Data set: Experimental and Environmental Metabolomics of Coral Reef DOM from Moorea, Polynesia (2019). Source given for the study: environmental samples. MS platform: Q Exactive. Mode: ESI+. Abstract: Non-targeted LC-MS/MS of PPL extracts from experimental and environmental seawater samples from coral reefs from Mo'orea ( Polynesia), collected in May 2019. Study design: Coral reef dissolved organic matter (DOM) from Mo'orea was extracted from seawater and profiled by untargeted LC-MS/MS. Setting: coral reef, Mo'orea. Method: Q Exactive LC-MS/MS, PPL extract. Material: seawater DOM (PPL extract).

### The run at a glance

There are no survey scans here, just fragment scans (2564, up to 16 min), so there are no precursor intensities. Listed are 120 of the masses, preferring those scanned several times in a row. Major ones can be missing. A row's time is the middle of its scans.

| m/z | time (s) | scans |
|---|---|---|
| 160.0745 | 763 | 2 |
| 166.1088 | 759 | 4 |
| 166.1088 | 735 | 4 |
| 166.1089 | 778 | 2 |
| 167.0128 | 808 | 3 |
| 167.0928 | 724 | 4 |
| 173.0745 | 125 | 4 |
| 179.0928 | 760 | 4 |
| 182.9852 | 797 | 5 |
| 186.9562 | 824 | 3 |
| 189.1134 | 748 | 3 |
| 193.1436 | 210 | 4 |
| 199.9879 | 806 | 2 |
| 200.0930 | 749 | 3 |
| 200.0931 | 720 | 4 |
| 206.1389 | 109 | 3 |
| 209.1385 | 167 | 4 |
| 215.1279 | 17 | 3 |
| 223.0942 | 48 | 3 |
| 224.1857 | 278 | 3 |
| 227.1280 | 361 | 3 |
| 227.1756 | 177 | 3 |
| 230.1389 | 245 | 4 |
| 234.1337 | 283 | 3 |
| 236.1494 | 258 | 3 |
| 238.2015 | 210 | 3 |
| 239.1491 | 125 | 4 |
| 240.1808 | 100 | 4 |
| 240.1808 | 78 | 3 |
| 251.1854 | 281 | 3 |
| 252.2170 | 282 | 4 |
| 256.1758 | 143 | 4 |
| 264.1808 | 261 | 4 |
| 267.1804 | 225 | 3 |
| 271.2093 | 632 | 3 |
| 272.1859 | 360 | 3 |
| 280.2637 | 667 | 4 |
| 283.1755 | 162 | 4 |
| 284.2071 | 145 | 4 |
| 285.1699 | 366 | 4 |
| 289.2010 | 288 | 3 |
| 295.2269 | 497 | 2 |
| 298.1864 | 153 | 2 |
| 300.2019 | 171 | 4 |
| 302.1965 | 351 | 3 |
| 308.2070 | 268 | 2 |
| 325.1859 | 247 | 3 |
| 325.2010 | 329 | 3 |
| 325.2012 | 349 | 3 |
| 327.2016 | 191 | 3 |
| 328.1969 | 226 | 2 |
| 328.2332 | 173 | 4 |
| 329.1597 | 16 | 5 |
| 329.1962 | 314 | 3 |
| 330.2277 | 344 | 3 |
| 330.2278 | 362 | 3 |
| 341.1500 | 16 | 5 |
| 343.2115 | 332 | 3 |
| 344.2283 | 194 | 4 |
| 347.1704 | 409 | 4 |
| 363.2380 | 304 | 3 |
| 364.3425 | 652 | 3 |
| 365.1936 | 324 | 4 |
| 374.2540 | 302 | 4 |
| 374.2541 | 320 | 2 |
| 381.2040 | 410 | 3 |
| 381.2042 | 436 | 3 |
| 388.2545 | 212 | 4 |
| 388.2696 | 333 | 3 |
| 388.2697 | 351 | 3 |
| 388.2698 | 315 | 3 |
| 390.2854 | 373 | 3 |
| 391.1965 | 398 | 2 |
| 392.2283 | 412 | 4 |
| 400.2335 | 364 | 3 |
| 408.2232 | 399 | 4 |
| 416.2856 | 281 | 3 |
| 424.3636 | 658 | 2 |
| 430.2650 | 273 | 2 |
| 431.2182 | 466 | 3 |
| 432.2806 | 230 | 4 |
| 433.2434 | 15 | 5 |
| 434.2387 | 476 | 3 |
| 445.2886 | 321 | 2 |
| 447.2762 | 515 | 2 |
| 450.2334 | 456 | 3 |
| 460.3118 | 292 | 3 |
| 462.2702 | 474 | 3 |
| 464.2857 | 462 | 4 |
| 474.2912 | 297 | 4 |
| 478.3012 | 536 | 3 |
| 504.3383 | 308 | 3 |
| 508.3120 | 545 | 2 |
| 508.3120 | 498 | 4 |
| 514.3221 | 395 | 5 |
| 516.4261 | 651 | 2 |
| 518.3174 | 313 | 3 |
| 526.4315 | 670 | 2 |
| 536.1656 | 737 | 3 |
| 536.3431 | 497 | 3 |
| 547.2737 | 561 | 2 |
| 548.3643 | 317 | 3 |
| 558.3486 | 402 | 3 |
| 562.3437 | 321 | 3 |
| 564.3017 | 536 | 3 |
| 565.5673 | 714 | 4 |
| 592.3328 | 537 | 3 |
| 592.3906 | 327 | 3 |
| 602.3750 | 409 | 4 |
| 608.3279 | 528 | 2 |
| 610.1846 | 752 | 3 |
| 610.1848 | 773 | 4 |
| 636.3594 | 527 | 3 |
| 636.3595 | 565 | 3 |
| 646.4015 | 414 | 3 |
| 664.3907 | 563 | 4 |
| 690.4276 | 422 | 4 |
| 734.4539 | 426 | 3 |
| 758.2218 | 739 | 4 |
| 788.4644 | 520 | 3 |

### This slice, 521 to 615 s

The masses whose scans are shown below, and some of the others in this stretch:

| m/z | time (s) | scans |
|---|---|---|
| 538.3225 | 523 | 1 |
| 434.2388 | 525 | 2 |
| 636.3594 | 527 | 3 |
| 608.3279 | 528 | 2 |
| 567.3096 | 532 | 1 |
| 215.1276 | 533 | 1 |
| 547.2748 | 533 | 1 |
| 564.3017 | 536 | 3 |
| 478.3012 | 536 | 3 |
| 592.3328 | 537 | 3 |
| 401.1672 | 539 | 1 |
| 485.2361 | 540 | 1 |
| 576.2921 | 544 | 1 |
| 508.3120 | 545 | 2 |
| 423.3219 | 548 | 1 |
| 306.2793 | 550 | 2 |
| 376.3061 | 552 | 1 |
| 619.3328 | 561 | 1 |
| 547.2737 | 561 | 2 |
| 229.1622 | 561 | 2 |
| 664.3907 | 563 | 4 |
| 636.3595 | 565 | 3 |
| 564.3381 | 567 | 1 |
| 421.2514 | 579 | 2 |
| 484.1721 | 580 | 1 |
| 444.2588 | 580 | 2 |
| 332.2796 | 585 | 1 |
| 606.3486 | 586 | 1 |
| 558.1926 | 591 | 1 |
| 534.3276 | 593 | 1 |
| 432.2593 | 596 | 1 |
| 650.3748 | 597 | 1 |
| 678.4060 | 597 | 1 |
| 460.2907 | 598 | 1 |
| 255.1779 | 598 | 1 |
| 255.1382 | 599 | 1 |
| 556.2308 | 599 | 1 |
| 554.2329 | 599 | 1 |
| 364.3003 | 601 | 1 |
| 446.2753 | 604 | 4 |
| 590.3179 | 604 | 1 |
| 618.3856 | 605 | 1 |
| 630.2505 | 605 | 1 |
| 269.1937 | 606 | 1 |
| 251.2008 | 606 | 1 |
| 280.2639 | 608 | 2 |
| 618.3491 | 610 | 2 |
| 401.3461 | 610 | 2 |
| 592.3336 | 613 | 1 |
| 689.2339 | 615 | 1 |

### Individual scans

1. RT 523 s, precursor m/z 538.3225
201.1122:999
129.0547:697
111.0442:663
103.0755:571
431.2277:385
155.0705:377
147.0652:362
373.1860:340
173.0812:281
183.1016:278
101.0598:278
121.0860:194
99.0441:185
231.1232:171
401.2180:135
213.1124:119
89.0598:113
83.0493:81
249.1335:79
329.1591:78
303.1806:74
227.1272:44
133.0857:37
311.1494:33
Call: Likely formula C25H44O11 ([M+NH4]+, ion C25H48NO11+). (p = 0.98).
Fragment ions: 303.1806: C15H27O6+; 249.1335: C11H21O6+; 231.1232: C11H19O5+; 227.1272: C12H19O4+; 213.1124: C11H17O4+; 201.1122: C10H17O4+; 183.1016: C10H15O3+; 173.0812: C8H13O4+; 155.0705: C8H11O3+; 147.0652: C6H11O4+; 121.0860: C5H13O3+; 111.0442: C6H7O2+; 103.0755: C5H11O2+; 101.0598: C5H9O2+; 99.0441: C5H7O2+; 89.0598: C4H9O2+; 83.0493: C5H7O+

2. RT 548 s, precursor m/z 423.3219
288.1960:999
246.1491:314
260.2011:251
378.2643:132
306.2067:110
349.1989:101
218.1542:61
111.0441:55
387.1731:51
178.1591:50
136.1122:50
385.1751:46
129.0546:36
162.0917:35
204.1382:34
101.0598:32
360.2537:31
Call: Tentative formulas, best first: C24H43N2O4+, score 0.08. Mass differences fit C2H7N to 378.2643. Fragments with one fitting formula: 111.0441 C6H7O2+.

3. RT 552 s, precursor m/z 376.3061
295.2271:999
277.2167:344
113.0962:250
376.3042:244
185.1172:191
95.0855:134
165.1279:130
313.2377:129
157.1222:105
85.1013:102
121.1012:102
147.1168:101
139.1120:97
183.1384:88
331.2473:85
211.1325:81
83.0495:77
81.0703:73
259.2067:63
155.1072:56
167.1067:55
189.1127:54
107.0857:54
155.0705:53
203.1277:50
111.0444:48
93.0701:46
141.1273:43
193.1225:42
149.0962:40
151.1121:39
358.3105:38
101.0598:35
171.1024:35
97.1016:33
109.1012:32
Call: Likely formula C20H38O5 ([M+NH4]+, ion C20H42NO5+). (p = 0.91).
Fragment ions: 376.3042: precursor; 331.2473: C18H35O5+ (loss of C2H7N); 313.2377: C18H33O4+; 295.2271: C18H31O3+; 277.2167: C18H29O2+; 259.2067: C18H27O+; 203.1277: C10H19O4+ (loss of C10H23NO); 193.1225: C12H17O2+; 189.1127: C9H17O4+ (loss of C11H25NO); 185.1172: C10H17O3+; 183.1384: C11H19O2+; 167.1067: C10H15O2+; 165.1279: C11H17O+; 157.1222: C9H17O2+; 155.1072: C9H15O2+; 155.0705: C8H11O3+; 149.0962: C10H13O+; 147.1168: C11H15+; 141.1273: C9H17O+; 139.1120: C9H15O+; 121.1012: C9H13+; 113.0962: C7H13O+; 111.0444: C6H7O2+; 107.0857: C8H11+; 95.0855: C7H11+; 93.0701: C7H9+; 85.1013: C6H13+; 83.0495: C5H7O+; 81.0703: C6H9+

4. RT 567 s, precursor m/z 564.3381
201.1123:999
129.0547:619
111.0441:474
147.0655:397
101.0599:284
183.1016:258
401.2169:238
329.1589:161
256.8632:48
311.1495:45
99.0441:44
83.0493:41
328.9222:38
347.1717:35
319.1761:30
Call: Likely formula C27H46O11 ([M+NH4]+, ion C27H50NO11+). (p = 0.96).
Fragment ions: 401.2169: C20H33O8+ (loss of C7H17NO3); 329.1589: C16H25O7+; 201.1123: C10H17O4+; 183.1016: C10H15O3+; 147.0655: C6H11O4+; 111.0441: C6H7O2+; 101.0599: C5H9O2+; 99.0441: C5H7O2+; 83.0493: C5H7O+

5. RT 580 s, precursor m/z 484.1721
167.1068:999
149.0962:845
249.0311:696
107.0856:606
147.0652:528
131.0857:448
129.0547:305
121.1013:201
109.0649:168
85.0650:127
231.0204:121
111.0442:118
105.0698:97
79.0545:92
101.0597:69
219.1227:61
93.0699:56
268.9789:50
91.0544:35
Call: Fragments with one fitting formula: 149.0962 C10H13O+, 147.0652 C6H11O4+, 131.0857 C10H11+, 121.1013 C9H13+, 111.0442 C6H7O2+, 109.0649 C7H9O+, 107.0856 C8H11+, 105.0698 C8H9+, 101.0597 C5H9O2+, 93.0699 C7H9+, 85.0650 C5H9O+, 79.0545 C6H7+.

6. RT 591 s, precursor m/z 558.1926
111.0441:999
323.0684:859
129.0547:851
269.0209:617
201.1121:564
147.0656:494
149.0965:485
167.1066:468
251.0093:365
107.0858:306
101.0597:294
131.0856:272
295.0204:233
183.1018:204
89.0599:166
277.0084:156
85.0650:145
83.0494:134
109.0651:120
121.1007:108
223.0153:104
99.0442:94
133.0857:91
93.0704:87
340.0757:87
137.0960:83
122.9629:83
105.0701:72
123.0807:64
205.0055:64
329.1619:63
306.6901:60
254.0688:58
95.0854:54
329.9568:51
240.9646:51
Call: Fragments with one fitting formula: 149.0965 C10H13O+, 147.0656 C6H11O4+, 137.0960 C9H13O+, 133.0857 C6H13O3+, 131.0856 C10H11+, 123.0807 C8H11O+, 121.1007 C9H13+, 111.0441 C6H7O2+, 109.0651 C7H9O+, 107.0858 C8H11+, 105.0701 C8H9+, 101.0597 C5H9O2+, 99.0442 C5H7O2+, 95.0854 C7H11+, 93.0704 C7H9+, 89.0599 C4H9O2+, 85.0650 C5H9O+, 83.0494 C5H7O+. Possible markers: 89.0599 (polyethylene glycol unit).

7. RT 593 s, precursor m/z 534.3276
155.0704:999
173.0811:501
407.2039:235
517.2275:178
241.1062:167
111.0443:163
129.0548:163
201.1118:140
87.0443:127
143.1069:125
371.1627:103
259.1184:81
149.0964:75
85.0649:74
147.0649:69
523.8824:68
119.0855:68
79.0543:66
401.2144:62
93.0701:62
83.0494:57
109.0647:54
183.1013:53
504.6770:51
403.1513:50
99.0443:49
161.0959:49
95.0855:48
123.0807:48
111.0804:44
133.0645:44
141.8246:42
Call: Ion formula probably C26H48NO10+. (p = 0.84).
Fragment ions: 259.1184: C12H19O6+; 201.1118: C10H17O4+; 183.1013: C10H15O3+; 173.0811: C8H13O4+; 161.0959: C11H13O+; 155.0704: C8H11O3+; 149.0964: C10H13O+; 147.0649: C6H11O4+; 143.1069: C8H15O2+; 133.0645: C9H9O+; 123.0807: C8H11O+; 119.0855: C9H11+; 111.0804: C7H11O+; 111.0443: C6H7O2+; 109.0647: C7H9O+; 99.0443: C5H7O2+; 95.0855: C7H11+; 93.0701: C7H9+; 87.0443: C4H7O2+; 85.0649: C5H9O+; 83.0494: C5H7O+; 79.0543: C6H7+

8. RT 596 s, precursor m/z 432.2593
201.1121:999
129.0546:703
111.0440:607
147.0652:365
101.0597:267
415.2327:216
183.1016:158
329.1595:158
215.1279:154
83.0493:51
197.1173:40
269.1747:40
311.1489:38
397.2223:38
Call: Likely formula C21H34O8 ([M+NH4]+, ion C21H38NO8+). (p = 0.99).
Fragment ions: 415.2327: C21H35O8+ (loss of NH3); 329.1595: C16H25O7+ (loss of C5H13NO); 215.1279: C11H19O4+; 201.1121: C10H17O4+; 197.1173: C11H17O3+; 183.1016: C10H15O3+; 147.0652: C6H11O4+; 111.0440: C6H7O2+; 101.0597: C5H9O2+; 83.0493: C5H7O+

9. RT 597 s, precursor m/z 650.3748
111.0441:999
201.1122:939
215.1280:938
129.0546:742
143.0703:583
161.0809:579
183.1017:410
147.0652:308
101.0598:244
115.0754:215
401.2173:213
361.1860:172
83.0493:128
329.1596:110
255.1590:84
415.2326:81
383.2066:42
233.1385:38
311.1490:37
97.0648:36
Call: Likely formula C31H52O13 ([M+NH4]+, ion C31H56NO13+). (p = 0.91).
Fragment ions: 415.2326: C21H35O8+; 401.2173: C20H33O8+; 383.2066: C20H31O7+; 361.1860: C17H29O8+; 329.1596: C16H25O7+; 255.1590: C14H23O4+; 215.1280: C11H19O4+; 201.1122: C10H17O4+; 183.1017: C10H15O3+; 161.0809: C7H13O4+; 147.0652: C6H11O4+; 143.0703: C7H11O3+; 115.0754: C6H11O2+; 111.0441: C6H7O2+; 101.0598: C5H9O2+; 83.0493: C5H7O+

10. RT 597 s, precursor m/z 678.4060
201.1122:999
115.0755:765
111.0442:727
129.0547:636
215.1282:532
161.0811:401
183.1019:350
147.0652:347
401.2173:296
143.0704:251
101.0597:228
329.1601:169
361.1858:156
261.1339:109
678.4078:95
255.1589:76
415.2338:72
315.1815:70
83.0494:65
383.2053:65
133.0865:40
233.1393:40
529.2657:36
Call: Likely formula C33H56O13 ([M+NH4]+, ion C33H60NO13+). (p = 0.90).
Fragment ions: 678.4078: precursor; 415.2338: C21H35O8+; 401.2173: C20H33O8+; 361.1858: C17H29O8+; 329.1601: C16H25O7+; 315.1815: C16H27O6+; 261.1339: C12H21O6+; 255.1589: C14H23O4+; 233.1393: C11H21O5+; 215.1282: C11H19O4+; 201.1122: C10H17O4+; 183.1019: C10H15O3+; 161.0811: C7H13O4+; 147.0652: C6H11O4+; 143.0704: C7H11O3+; 133.0865: C6H13O3+; 115.0755: C6H11O2+; 111.0442: C6H7O2+; 101.0597: C5H9O2+; 83.0494: C5H7O+

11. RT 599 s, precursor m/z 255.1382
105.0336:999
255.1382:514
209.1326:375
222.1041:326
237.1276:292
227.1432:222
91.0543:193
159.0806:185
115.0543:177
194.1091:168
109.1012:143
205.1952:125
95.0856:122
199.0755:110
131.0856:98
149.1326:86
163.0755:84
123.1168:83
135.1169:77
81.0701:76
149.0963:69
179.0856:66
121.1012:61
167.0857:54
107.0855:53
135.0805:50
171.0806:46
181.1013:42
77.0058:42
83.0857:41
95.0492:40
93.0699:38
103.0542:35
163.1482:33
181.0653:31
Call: Composition C17H19O2+; not identified further. (p = 1.00).
Fragment ions: 255.1382: precursor; 237.1276: C17H17O+ (loss of H2O); 227.1432: C16H19O+ (loss of CO); 222.1041: C16H14O+•; 209.1326: C16H17+ (loss of CH2O2); 199.0755: C13H11O2+ (loss of C4H8); 194.1091: C15H14+•; 181.1013: C14H13+ (loss of C3H6O2); 179.0856: C14H11+ (loss of C3H8O2); 171.0806: C12H11O+ (loss of C5H8O); 167.0857: C13H11+ (loss of C4H8O2); 163.0755: C10H11O2+ (loss of C7H8); 159.0806: C11H11O+ (loss of C6H8O); 149.0963: C10H13O+ (loss of C7H6O); 135.1169: C10H15+ (loss of C7H4O2); 135.0805: C9H11O+ (loss of C8H8O); 131.0856: C10H11+ (loss of C7H8O2); 123.1168: C9H15+ (loss of C8H4O2); 121.1012: C9H13+ (loss of C8H6O2); 115.0543: C9H7+ (loss of C8H12O2); 109.1012: C8H13+ (loss of C9H6O2); 107.0855: C8H11+ (loss of C9H8O2); 105.0336: C7H5O+ (loss of C10H14O); 95.0856: C7H11+ (loss of C10H8O2); 91.0543: C7H7+ (loss of C10H12O2); 83.0857: C6H11+ (loss of C11H8O2); 81.0701: C6H9+ (loss of C11H10O2)

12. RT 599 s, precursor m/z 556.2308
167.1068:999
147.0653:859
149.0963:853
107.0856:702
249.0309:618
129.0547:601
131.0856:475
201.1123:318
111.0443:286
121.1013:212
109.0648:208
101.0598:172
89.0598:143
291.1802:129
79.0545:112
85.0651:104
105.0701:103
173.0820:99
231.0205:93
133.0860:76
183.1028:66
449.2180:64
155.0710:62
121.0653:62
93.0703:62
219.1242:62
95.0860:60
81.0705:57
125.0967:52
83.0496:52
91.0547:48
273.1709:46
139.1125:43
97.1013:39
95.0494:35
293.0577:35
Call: Tentative formulas, best first: C26H39NO10P+, score 0.33; C31H35NNaO7+, score 0.11. Fragments with one fitting formula: 173.0820 C9H9N4+, 155.0710 C8H11O3+, 149.0963 C10H13O+, 147.0653 C6H11O4+, 133.0860 C6H13O3+, 131.0856 C10H11+, 125.0967 C8H13O+, 121.1013 C9H13+, 121.0653 C8H9O+, 111.0443 C6H7O2+, 109.0648 C7H9O+, 107.0856 C8H11+, 105.0701 C8H9+, 101.0598 C5H9O2+, 95.0860 C7H11+, 93.0703 C7H9+, 89.0598 C4H9O2+, 85.0651 C5H9O+, 83.0496 C5H7O+, 81.0705 C6H9+, 79.0545 C6H7+.

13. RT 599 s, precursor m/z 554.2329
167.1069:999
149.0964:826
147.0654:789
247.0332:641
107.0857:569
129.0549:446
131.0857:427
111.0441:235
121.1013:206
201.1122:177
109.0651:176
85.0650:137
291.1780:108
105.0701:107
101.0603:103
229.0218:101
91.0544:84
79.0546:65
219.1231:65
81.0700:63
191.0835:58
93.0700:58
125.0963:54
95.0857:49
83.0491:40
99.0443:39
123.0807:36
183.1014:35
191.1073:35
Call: Tentative formulas, best first: C29H36N3O6S+, score 0.10. Fragments with one fitting formula: 149.0964 C10H13O+, 147.0654 C6H11O4+, 131.0857 C10H11+, 125.0963 C8H13O+, 121.1013 C9H13+, 111.0441 C6H7O2+, 109.0651 C7H9O+, 107.0857 C8H11+, 105.0701 C8H9+, 101.0603 C5H9O2+, 93.0700 C7H9+, 91.0544 C7H7+, 85.0650 C5H9O+, 81.0700 C6H9+, 79.0546 C6H7+.

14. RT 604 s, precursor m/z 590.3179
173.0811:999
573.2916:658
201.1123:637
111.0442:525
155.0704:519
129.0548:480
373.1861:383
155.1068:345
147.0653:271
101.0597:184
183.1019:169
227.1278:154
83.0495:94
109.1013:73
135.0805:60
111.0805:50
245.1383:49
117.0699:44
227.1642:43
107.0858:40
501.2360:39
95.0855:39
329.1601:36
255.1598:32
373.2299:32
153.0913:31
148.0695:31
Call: Likely formula C28H44O12 ([M+NH4]+, ion C28H48NO12+). (p = 0.97).
Fragment ions: 573.2916: C28H45O12+ (loss of NH3); 373.1861: C18H29O8+; 245.1383: C12H21O5+; 227.1642: C13H23O3+; 227.1278: C12H19O4+; 201.1123: C10H17O4+; 183.1019: C10H15O3+; 173.0811: C8H13O4+; 155.1068: C9H15O2+; 155.0704: C8H11O3+; 147.0653: C6H11O4+; 135.0805: C9H11O+; 117.0699: C9H9+; 111.0805: C7H11O+; 111.0442: C6H7O2+; 109.1013: C8H13+; 107.0858: C8H11+; 101.0597: C5H9O2+; 83.0495: C5H7O+

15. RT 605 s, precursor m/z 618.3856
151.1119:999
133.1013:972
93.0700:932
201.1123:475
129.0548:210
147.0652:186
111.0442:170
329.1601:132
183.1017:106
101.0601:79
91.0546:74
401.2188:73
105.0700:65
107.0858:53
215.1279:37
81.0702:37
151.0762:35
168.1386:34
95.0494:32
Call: Likely formula C31H52O11 ([M+NH4]+, ion C31H56NO11+). (p = 0.90).
Fragment ions: 401.2188: C20H33O8+; 329.1601: C16H25O7+; 201.1123: C10H17O4+; 183.1017: C10H15O3+; 151.1119: C10H15O+; 147.0652: C6H11O4+; 133.1013: C10H13+; 111.0442: C6H7O2+; 107.0858: C8H11+; 105.0700: C8H9+; 101.0601: C5H9O2+; 93.0700: C7H9+; 91.0546: C7H7+

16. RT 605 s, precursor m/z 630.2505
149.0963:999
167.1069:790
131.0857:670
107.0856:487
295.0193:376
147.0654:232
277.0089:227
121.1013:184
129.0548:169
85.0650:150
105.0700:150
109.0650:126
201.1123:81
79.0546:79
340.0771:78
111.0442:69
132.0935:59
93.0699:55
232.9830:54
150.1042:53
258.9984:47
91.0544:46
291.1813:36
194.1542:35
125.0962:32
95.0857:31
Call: Tentative formulas, best first: C27H40N3O14+, score 0.53. Assuming C27H40N3O14+: peaks explained: 295.0193 C11H7N2O8+, 201.1123 C10H17O4+, 167.1069 C10H15O2+, 149.0963 C10H13O+, 147.0654 C6H11O4+, 131.0857 C10H11+, 121.1013 C9H13+, 111.0442 C6H7O2+, 109.0650 C7H9O+, 107.0856 C8H11+, 105.0700 C8H9+, 93.0699 C7H9+, 91.0544 C7H7+, 85.0650 C5H9O+, 79.0546 C6H7+.

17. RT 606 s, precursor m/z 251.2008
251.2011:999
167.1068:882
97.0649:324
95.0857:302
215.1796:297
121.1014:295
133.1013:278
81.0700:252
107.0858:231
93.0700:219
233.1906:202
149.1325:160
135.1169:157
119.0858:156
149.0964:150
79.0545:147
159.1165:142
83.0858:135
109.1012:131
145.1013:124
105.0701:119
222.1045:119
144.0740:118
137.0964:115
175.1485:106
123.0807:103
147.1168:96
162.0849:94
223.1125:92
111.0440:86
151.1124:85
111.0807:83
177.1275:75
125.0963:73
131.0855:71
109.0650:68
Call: Composition C16H27O2+; not identified further. (p = 0.99).
Fragment ions: 251.2011: precursor; 233.1906: C16H25O+ (loss of H2O); 215.1796: C16H23+ (loss of 2 H2O); 177.1275: C12H17O+ (loss of C4H10O); 175.1485: C13H19+ (loss of C3H8O2); 167.1068: C10H15O2+ (loss of C6H12); 151.1124: C10H15O+ (loss of C6H12O); 149.1325: C11H17+ (loss of C5H10O2); 149.0964: C10H13O+ (loss of C6H14O); 147.1168: C11H15+ (loss of C5H12O2); 137.0964: C9H13O+ (loss of C7H14O); 135.1169: C10H15+ (loss of C6H12O2); 133.1013: C10H13+ (loss of C6H14O2); 131.0855: C10H11+; 125.0963: C8H13O+ (loss of C8H14O); 123.0807: C8H11O+ (loss of C8H16O); 121.1014: C9H13+ (loss of C7H14O2); 119.0858: C9H11+ (loss of C7H16O2); 111.0807: C7H11O+ (loss of C9H16O); 111.0440: C6H7O2+ (loss of C10H20); 109.1012: C8H13+ (loss of C8H14O2); 109.0650: C7H9O+ (loss of C9H18O); 107.0858: C8H11+ (loss of C8H16O2); 105.0701: C8H9+ (loss of C8H18O2); 97.0649: C6H9O+ (loss of C10H18O); 95.0857: C7H11+ (loss of C9H16O2); 93.0700: C7H9+ (loss of C9H18O2); 83.0858: C6H11+ (loss of C10H16O2); 81.0700: C6H9+ (loss of C10H18O2); 79.0545: C6H7+ (loss of C10H20O2)

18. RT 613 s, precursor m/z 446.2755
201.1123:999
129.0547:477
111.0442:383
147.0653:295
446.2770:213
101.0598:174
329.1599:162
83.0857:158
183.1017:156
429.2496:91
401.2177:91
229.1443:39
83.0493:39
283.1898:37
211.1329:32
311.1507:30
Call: Ion formula probably C22H40NO8+. (p = 0.72).
Fragment ions: 446.2770: precursor; 429.2496: C22H37O8+ (loss of NH3); 401.2177: C20H33O8+ (loss of C2H7N); 329.1599: C16H25O7+ (loss of C6H15NO); 201.1123: C10H17O4+; 183.1017: C10H15O3+; 147.0653: C6H11O4+; 111.0442: C6H7O2+; 101.0598: C5H9O2+; 83.0857: C6H11+

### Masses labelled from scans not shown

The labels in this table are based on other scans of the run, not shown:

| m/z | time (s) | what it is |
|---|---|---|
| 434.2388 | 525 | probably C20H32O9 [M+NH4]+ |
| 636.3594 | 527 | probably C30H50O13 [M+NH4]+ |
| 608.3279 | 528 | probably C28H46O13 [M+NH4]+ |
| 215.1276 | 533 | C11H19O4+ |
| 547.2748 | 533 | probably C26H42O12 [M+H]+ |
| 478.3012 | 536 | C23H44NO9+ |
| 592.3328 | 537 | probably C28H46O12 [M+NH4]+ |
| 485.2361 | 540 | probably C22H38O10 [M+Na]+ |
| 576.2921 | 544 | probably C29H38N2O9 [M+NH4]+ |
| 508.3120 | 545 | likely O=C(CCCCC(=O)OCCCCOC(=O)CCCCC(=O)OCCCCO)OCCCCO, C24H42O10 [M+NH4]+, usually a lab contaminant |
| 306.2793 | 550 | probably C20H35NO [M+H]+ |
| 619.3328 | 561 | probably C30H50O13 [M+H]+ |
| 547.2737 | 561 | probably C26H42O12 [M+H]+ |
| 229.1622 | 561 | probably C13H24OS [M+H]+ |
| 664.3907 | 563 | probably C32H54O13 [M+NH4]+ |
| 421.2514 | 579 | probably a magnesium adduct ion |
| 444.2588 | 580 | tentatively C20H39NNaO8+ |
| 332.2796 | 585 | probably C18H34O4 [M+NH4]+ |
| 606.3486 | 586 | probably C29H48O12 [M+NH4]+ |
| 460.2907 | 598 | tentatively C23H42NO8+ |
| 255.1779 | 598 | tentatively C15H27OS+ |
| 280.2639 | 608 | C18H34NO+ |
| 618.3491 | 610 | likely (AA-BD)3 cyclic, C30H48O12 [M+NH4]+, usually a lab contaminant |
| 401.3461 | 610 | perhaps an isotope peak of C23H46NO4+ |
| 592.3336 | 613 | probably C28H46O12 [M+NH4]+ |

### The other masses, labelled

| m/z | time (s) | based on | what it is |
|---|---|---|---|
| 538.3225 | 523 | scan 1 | probably C25H44O11 [M+NH4]+ |
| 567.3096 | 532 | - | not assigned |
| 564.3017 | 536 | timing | probably [M+NH4]+ of the molecule that gives 547.2748 (C26H42O12) |
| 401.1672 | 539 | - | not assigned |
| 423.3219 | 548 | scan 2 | not assigned |
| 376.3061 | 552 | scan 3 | probably C20H38O5 [M+NH4]+ |
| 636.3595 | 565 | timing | probably [M+NH4]+ of the molecule that gives 619.3328 (C30H50O13) |
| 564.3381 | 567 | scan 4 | probably C27H46O11 [M+NH4]+ |
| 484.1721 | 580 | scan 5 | not assigned |
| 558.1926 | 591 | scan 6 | not assigned |
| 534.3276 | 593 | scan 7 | tentatively C26H48NO10+ |
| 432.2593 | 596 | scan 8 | probably C21H34O8 [M+NH4]+ |
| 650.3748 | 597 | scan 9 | probably C31H52O13 [M+NH4]+ |
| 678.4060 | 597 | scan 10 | probably C33H56O13 [M+NH4]+ |
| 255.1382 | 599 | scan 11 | C17H19O2+ |
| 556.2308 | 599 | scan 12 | not assigned |
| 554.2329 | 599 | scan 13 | not assigned |
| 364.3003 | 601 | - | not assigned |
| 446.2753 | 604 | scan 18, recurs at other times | tentatively C22H40NO8+ (perhaps background, or a peak's tail) |
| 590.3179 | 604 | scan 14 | probably C28H44O12 [M+NH4]+ |
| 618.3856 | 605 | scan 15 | probably C31H52O11 [M+NH4]+ |
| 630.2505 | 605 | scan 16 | not assigned |
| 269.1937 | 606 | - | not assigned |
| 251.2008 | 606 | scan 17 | C16H27O2+ |
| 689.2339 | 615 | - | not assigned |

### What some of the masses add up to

- At 533 s, 2 masses probably come from one molecule, C26H42O12: 547.2748 [M+H]+ and 564.3017 [M+NH4]+.
- At 561 s, 2 masses probably come from one molecule, C30H50O13: 619.3328 [M+H]+ and 636.3595 [M+NH4]+.